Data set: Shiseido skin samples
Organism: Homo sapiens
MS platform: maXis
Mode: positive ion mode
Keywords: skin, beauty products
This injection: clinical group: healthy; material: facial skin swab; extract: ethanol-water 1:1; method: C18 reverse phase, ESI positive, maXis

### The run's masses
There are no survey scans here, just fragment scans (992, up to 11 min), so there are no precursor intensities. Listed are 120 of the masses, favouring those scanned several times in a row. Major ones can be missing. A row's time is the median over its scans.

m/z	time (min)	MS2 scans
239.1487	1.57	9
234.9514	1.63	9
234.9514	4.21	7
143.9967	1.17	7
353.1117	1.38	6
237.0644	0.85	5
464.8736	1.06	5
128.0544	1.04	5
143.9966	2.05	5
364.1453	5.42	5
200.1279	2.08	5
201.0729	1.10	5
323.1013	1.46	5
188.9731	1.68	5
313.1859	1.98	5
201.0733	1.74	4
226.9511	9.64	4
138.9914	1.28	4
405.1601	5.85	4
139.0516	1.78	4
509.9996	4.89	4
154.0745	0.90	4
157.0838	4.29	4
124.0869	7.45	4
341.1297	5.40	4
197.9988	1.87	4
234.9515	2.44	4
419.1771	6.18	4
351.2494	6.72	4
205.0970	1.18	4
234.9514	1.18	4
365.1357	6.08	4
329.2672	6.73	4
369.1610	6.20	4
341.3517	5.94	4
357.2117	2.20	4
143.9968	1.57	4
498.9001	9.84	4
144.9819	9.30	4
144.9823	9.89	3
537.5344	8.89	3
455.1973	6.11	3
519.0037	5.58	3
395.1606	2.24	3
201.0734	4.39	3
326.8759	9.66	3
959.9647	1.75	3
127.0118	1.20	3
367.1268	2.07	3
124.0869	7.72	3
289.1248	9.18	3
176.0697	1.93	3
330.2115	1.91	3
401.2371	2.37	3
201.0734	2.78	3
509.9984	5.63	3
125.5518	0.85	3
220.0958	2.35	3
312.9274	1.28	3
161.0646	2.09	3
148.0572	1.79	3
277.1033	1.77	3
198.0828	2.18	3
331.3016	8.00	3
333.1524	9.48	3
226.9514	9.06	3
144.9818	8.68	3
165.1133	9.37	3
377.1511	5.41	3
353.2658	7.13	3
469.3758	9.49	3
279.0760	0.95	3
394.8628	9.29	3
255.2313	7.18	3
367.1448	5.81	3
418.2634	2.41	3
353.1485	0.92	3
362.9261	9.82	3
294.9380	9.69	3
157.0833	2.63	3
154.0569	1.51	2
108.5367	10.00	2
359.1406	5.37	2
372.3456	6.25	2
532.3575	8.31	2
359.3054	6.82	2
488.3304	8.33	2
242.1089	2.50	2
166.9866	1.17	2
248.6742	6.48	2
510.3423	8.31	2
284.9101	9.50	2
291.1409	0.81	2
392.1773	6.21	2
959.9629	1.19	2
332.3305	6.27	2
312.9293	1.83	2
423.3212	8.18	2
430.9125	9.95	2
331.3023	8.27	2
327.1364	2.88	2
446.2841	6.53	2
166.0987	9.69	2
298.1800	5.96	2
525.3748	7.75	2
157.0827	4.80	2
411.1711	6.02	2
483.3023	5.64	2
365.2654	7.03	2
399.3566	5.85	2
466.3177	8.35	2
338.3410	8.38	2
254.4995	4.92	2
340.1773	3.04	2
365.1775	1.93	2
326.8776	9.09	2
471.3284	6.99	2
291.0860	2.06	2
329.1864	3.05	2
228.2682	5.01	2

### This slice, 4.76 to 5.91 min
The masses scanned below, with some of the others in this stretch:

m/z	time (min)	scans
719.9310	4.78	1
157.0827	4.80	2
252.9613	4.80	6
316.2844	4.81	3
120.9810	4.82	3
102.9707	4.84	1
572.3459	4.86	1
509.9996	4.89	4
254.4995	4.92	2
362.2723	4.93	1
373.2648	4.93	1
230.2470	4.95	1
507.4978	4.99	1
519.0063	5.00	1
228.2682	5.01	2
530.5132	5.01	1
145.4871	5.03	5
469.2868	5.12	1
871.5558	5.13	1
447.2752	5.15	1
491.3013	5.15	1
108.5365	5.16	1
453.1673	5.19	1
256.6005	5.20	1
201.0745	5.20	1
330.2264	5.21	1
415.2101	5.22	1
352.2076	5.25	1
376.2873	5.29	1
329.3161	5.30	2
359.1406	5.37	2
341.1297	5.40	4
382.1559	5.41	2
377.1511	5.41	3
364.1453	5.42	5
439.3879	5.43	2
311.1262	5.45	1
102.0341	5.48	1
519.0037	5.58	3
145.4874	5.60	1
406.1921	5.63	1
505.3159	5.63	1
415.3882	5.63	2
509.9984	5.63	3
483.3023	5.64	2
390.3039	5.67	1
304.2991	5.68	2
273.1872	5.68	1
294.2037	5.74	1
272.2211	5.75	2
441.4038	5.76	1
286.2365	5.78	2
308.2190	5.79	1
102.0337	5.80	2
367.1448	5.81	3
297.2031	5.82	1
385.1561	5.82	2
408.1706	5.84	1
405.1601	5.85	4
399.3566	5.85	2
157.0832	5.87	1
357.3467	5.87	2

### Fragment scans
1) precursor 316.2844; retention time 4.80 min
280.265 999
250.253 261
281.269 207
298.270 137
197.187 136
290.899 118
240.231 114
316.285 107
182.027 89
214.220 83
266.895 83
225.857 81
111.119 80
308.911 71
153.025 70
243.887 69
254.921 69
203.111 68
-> Tentative composition C18H38NO3+. Confidence 0.88.
Fragment ions: 111.119 C8H15+; 240.231 C15H30NO+ (C3H8O2 lost); 250.253 C17H32N+; 280.265 C18H34NO+ (2 H2O lost); 316.285 C18H38NO3+ precursor

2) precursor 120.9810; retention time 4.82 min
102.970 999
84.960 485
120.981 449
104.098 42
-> Likely inorganic or metal-containing ion. A better scan would help confirm this. Confidence 0.76.

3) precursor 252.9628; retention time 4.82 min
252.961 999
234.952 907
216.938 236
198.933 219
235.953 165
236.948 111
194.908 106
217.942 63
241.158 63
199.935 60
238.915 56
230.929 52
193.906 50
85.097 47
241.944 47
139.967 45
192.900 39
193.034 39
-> Likely inorganic or metal-containing ion. Confidence 0.80.

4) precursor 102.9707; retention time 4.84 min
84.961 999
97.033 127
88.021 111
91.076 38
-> Likely inorganic or metal-containing ion. A better scan would help confirm this. Confidence 0.78.

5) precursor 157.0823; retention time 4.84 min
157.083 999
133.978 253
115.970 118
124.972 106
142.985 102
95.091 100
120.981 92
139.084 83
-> Likely inorganic or metal-containing ion. A better scan would help confirm this. Confidence 0.67.

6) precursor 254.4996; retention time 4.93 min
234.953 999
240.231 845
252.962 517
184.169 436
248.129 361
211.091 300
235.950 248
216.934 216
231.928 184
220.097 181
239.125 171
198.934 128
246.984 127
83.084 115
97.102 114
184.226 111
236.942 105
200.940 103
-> No annotation.

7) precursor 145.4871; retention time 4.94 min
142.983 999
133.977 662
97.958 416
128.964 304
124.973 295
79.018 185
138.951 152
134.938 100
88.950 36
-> Likely inorganic or metal-containing ion. A better scan would help confirm this. Confidence 0.77.

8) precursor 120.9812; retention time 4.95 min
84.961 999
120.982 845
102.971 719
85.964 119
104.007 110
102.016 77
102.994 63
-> Likely inorganic or metal-containing ion. A better scan would help confirm this. Confidence 0.72.

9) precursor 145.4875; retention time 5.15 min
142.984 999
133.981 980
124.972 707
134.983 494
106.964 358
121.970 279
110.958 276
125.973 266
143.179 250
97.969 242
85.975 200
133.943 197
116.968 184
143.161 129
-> Likely inorganic or metal-containing ion. Confidence 0.80.

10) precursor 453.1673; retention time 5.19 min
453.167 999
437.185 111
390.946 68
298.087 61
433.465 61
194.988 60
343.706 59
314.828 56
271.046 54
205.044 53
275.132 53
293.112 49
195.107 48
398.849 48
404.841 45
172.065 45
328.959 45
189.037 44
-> Tentative composition C24H30KO6+. This ion alone may not settle the call.

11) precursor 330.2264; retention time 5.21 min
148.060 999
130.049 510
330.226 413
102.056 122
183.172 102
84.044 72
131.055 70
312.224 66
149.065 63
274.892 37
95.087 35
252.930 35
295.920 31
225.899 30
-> Tentatively glutamate dodecanoic acid, CCCCCCCCCCCC(=O)NC(CCC(=O)O)C(=O)O or a related isomer (C17H31NO5, [M+H]+). Confidence 0.69. Likely class: Carboxylic acids and derivatives. A better scan would help confirm this.
Ranked candidates for C17H31NO5 [M+H]+: 42% glutamate dodecanoic acid, CCCCCCCCCCCC(=O)NC(CCC(=O)O)C(=O)O; 58% not listed
Fragment ions: 84.044 C4H6NO+; 102.056 C4H8NO2+; 130.049 C5H8NO3+; 148.060 C5H10NO4+; 330.226 C17H32NO5+ precursor

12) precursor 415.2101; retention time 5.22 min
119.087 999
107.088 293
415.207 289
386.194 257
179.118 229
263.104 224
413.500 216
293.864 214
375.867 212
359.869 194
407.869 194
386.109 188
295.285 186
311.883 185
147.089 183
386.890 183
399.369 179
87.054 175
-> Tentative composition C24H31O6+. A better scan would help confirm this. Much of the strong signal is not assigned to this ion.

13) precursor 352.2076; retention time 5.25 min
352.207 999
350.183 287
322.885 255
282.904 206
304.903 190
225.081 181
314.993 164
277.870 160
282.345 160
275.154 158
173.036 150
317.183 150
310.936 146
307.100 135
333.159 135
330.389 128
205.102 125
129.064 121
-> Elutes with scan 11, and the two masses fit one molecule, C17H31NO5, as [M+H]+ there and [M+Na]+ here. So this ion is probably C17H31NNaO5+.

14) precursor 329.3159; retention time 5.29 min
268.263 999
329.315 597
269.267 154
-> [M+H]+ of C19H40N2O2; probably N,N-dimethyl-3-(tetradecanoylamino)propan-1-amine oxide, CCCCCCCCCCCCCC(=O)NCCC[N+](C)(C)[O-] or a near isomer. Confidence 0.80. Likely class: Fatty Acyls.
Fragment ions: 268.263 C17H34NO+ (C2H7NO lost); 329.315 C19H41N2O2+ precursor

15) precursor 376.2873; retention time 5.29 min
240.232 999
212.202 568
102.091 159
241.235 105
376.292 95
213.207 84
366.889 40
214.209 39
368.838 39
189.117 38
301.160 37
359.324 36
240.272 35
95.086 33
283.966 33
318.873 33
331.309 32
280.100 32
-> Tentative composition C21H39NNaO3+. This ion alone may not settle the call. Confidence 0.62.
Fragment ions: 102.091 C5H12NO+; 212.202 C13H26NO+; 240.232 C15H30NO+

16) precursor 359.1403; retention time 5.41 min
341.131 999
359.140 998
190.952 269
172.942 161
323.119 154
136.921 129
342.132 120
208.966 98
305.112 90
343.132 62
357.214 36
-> Mass differences fit H2O to 341.131, 2 H2O to 323.119. Candidate ion formulas, none certain: C13H29O7P2+, score 0.13.

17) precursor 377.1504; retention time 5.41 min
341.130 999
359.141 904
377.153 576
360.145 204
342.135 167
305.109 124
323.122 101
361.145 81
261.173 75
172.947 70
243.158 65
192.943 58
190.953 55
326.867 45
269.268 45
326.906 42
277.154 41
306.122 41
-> Tentative composition C22H21N2O4+. A better scan would help confirm this. Confidence 0.73.
Ranked candidates for C22H20N2O4 [M+H]+: 24% 2,5-bis(4-methylanilino)terephthalic acid, Cc1ccc(Nc2cc(C(=O)O)c(Nc3ccc(C)cc3)cc2C(=O)O)cc1; 6% 2,5-bis(2-methylanilino)terephthalic acid, Cc1ccccc1Nc1cc(C(=O)O)c(Nc2ccccc2C)cc1C(=O)O; 70% not listed
Fragment ions: 305.109 C22H13N2+; 323.122 C22H15N2O+ (3 H2O lost); 341.130 C22H17N2O2+ (2 H2O lost); 359.141 C22H19N2O3+ (H2O lost); 377.153 C22H21N2O4+ precursor

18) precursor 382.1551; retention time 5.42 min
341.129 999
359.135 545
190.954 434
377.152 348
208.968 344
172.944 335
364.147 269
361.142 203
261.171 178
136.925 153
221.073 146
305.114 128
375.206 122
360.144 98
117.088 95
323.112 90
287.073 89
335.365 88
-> Tentative composition C24H20N3O2+. Much of the strong signal is not assigned to this ion.

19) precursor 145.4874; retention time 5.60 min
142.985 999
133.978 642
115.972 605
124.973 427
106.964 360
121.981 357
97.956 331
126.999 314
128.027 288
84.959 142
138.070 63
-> Likely inorganic or metal-containing ion. Confidence 0.80.

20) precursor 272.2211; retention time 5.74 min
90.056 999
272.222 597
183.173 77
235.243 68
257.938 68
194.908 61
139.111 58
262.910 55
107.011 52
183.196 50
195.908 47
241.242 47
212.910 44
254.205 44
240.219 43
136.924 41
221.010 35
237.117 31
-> Ion C15H30NO3+, likely [M+H]+ of C15H29NO3; structure open. Confidence 0.86. Likely class: Carboxylic acids and derivatives. A better scan would help confirm this.
Ranked candidates for C15H29NO3 [M+H]+: 10% 2-(dodecanoylamino)propanoic acid, CCCCCCCCCCCC(=O)NC(C)C(=O)O; 7% N-Dodecanoyl-N-methylglycine, CCCCCCCCCCCC(=O)N(C)CC(=O)O; 83% not listed
Fragment ions: 90.056 C3H8NO2+; 139.111 C9H15O+; 183.173 C12H23O+ (C3H7NO2 lost); 272.222 C15H30NO3+ precursor

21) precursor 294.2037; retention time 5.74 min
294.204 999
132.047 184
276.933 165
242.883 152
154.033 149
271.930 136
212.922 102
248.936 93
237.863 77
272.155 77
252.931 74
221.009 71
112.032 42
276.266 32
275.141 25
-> Appears at about the same time as scan 20, and together they fit one molecule, C15H29NO3, as [M+H]+ there and [M+Na]+ here. So this ion is probably C15H29NNaO3+.

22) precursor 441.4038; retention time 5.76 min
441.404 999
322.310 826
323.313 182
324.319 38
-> Tentatively CCCCCCCCC=CCCCCCCCC(=O)NCCC[N+](C)(C)CC(O)CO or a related isomer (C26H53N2O3, [M]+). Confidence 0.53. Likely class: Fatty Acyls.
Fragment ions: 322.310 C21H40NO+; 441.404 C26H53N2O3+ precursor

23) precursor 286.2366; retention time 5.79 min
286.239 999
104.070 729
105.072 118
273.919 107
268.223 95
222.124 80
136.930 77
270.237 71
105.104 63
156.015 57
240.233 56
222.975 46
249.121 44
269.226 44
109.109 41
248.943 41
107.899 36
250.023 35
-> Tentative composition C16H32NO3+. A better scan would help confirm this. Confidence 0.86.
Ranked candidates for C16H31NO3 [M+H]+: 13% 3-[dodecanoyl(methyl)amino]propanoic acid, CCCCCCCCCCCC(=O)N(C)CCC(=O)O; 8% 3-(dodecanoylamino)-2-methylpropanoic acid, CCCCCCCCCCCC(=O)NCC(C)C(=O)O; 79% not listed
Fragment ions: 104.070 C4H10NO2+; 240.233 C15H30NO+ (CH2O2 lost); 286.239 C16H32NO3+ precursor

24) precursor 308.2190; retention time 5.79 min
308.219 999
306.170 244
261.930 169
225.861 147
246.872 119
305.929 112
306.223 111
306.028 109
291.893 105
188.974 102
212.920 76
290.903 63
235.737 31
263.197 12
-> Tentative composition C16H31NNaO3+. This ion alone may not settle the call.

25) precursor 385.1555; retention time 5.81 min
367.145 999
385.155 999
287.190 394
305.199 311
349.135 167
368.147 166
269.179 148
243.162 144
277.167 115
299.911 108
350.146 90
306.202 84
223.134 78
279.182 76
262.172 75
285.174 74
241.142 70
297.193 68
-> Mass differences fit H2O to 367.145, 2 H2O to 349.135, SO3 to 305.199.

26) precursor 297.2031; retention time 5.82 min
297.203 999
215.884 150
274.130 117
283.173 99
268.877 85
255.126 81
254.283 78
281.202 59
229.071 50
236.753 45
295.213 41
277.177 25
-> The ion is C15H30NaO4+. This ion alone may not settle the call.

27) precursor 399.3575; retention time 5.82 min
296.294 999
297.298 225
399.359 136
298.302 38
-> [M+H]+ of C23H46N2O3; probably pendecamaine, CCCCCCCCCCCCCCCC(=O)NCCC[N+](C)(C)CC(=O)[O-] or a near isomer. Confidence 0.80.
Fragment ions: 296.294 C19H38NO+; 399.359 C23H47N2O3+ precursor

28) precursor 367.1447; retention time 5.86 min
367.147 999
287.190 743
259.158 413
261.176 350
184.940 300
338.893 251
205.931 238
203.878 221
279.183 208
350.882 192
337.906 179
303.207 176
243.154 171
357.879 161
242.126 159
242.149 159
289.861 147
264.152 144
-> Mass differences fit SO3 to 287.190.

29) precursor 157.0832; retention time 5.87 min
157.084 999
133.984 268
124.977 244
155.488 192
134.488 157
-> Likely inorganic or metal-containing ion. A better scan would help confirm this. Confidence 0.77.

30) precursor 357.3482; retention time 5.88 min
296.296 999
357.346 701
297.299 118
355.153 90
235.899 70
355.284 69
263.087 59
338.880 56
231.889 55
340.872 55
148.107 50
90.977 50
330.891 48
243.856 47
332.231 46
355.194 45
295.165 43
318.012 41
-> Tentatively 3-(hexadecanoylamino)-N,N-dimethylpropan-1-amine oxide, CCCCCCCCCCCCCCCC(=O)NCCC[N+](C)(C)[O-] or a related isomer (C21H44N2O2, [M+H]+). A better scan would help confirm this. Confidence 0.54.
Fragment ions: 296.296 C19H38NO+ (C2H7NO lost); 357.346 C21H45N2O2+ precursor

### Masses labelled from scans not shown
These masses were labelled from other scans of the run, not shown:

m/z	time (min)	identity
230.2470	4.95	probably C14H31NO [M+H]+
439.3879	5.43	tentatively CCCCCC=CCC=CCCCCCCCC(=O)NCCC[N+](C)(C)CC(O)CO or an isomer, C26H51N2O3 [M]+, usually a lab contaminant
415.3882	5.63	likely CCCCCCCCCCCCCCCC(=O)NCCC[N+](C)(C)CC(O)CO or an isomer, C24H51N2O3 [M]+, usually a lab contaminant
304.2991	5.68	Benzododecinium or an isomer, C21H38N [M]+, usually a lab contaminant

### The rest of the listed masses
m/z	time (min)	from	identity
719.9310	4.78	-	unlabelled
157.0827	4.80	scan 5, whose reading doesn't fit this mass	unlabelled
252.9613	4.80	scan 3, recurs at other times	probably an inorganic or metal-containing ion (perhaps background, or a peak's tail)
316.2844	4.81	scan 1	tentatively C18H38NO3+
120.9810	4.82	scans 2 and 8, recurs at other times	probably an inorganic or metal-containing ion (perhaps background, or a peak's tail)
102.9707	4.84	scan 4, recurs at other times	probably an inorganic or metal-containing ion (perhaps background, or a peak's tail)
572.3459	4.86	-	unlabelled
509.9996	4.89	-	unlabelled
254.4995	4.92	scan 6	unlabelled
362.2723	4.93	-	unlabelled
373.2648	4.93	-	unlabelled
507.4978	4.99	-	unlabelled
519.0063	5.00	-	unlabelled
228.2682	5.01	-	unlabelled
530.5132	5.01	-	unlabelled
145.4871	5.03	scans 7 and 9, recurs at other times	probably an inorganic or metal-containing ion (perhaps background, or a peak's tail)
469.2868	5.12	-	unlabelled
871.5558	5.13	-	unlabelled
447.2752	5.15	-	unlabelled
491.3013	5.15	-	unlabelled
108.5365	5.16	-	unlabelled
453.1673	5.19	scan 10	tentatively C24H30KO6+
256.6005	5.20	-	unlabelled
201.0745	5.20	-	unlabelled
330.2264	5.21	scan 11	tentatively glutamate dodecanoic acid or an isomer, C17H31NO5 [M+H]+
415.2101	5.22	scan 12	tentatively C24H31O6+ (the spectrum may be mixed)
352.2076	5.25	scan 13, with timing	probably [M+Na]+ of the molecule that gives 330.2264 (tentatively glutamate dodecanoic acid or an isomer)
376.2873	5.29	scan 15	tentatively C21H39NNaO3+
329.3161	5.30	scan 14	likely N,N-dimethyl-3-(tetradecanoylamino)propan-1-amine oxide or an isomer, C19H40N2O2 [M+H]+, usually a lab contaminant
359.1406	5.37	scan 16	unlabelled
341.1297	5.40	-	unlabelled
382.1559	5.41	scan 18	tentatively C24H20N3O2+ (the spectrum may be mixed)
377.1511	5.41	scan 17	tentatively C22H21N2O4+
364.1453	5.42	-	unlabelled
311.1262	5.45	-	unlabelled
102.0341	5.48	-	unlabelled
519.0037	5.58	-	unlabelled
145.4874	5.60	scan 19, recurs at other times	probably an inorganic or metal-containing ion (perhaps background, or a peak's tail)
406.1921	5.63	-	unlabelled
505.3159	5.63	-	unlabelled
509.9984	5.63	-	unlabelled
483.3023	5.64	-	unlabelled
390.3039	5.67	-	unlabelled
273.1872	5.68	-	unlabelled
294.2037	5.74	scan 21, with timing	probably [M+Na]+ of the molecule that gives 272.2211 (C15H29NO3)
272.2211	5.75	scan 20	probably C15H29NO3 [M+H]+
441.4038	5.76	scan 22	tentatively CCCCCCCCC=CCCCCCCCC(=O)NCCC[N+](C)(C)CC(O)CO or an isomer, C26H53N2O3 [M]+
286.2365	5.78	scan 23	tentatively C16H32NO3+
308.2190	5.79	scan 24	tentatively C16H31NNaO3+
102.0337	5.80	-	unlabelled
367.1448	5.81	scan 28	unlabelled
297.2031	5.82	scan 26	probably C15H30NaO4+
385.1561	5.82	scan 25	unlabelled
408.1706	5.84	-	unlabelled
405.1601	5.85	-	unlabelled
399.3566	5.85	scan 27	likely pendecamaine or an isomer, C23H46N2O3 [M+H]+, usually a lab contaminant
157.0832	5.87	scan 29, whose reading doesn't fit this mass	unlabelled
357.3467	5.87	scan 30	tentatively 3-(hexadecanoylamino)-N,N-dimethylpropan-1-amine oxide or an isomer, C21H44N2O2 [M+H]+, usually a lab contaminant

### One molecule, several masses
- At 5.21 min, 2 masses probably come from one molecule, tentatively glutamate dodecanoic acid or an isomer (C17H31NO5): 330.2264 [M+H]+ and 352.2076 [M+Na]+.
- At 5.75 min, 2 masses probably come from one molecule, C15H29NO3: 272.2211 [M+H]+ and 294.2037 [M+Na]+.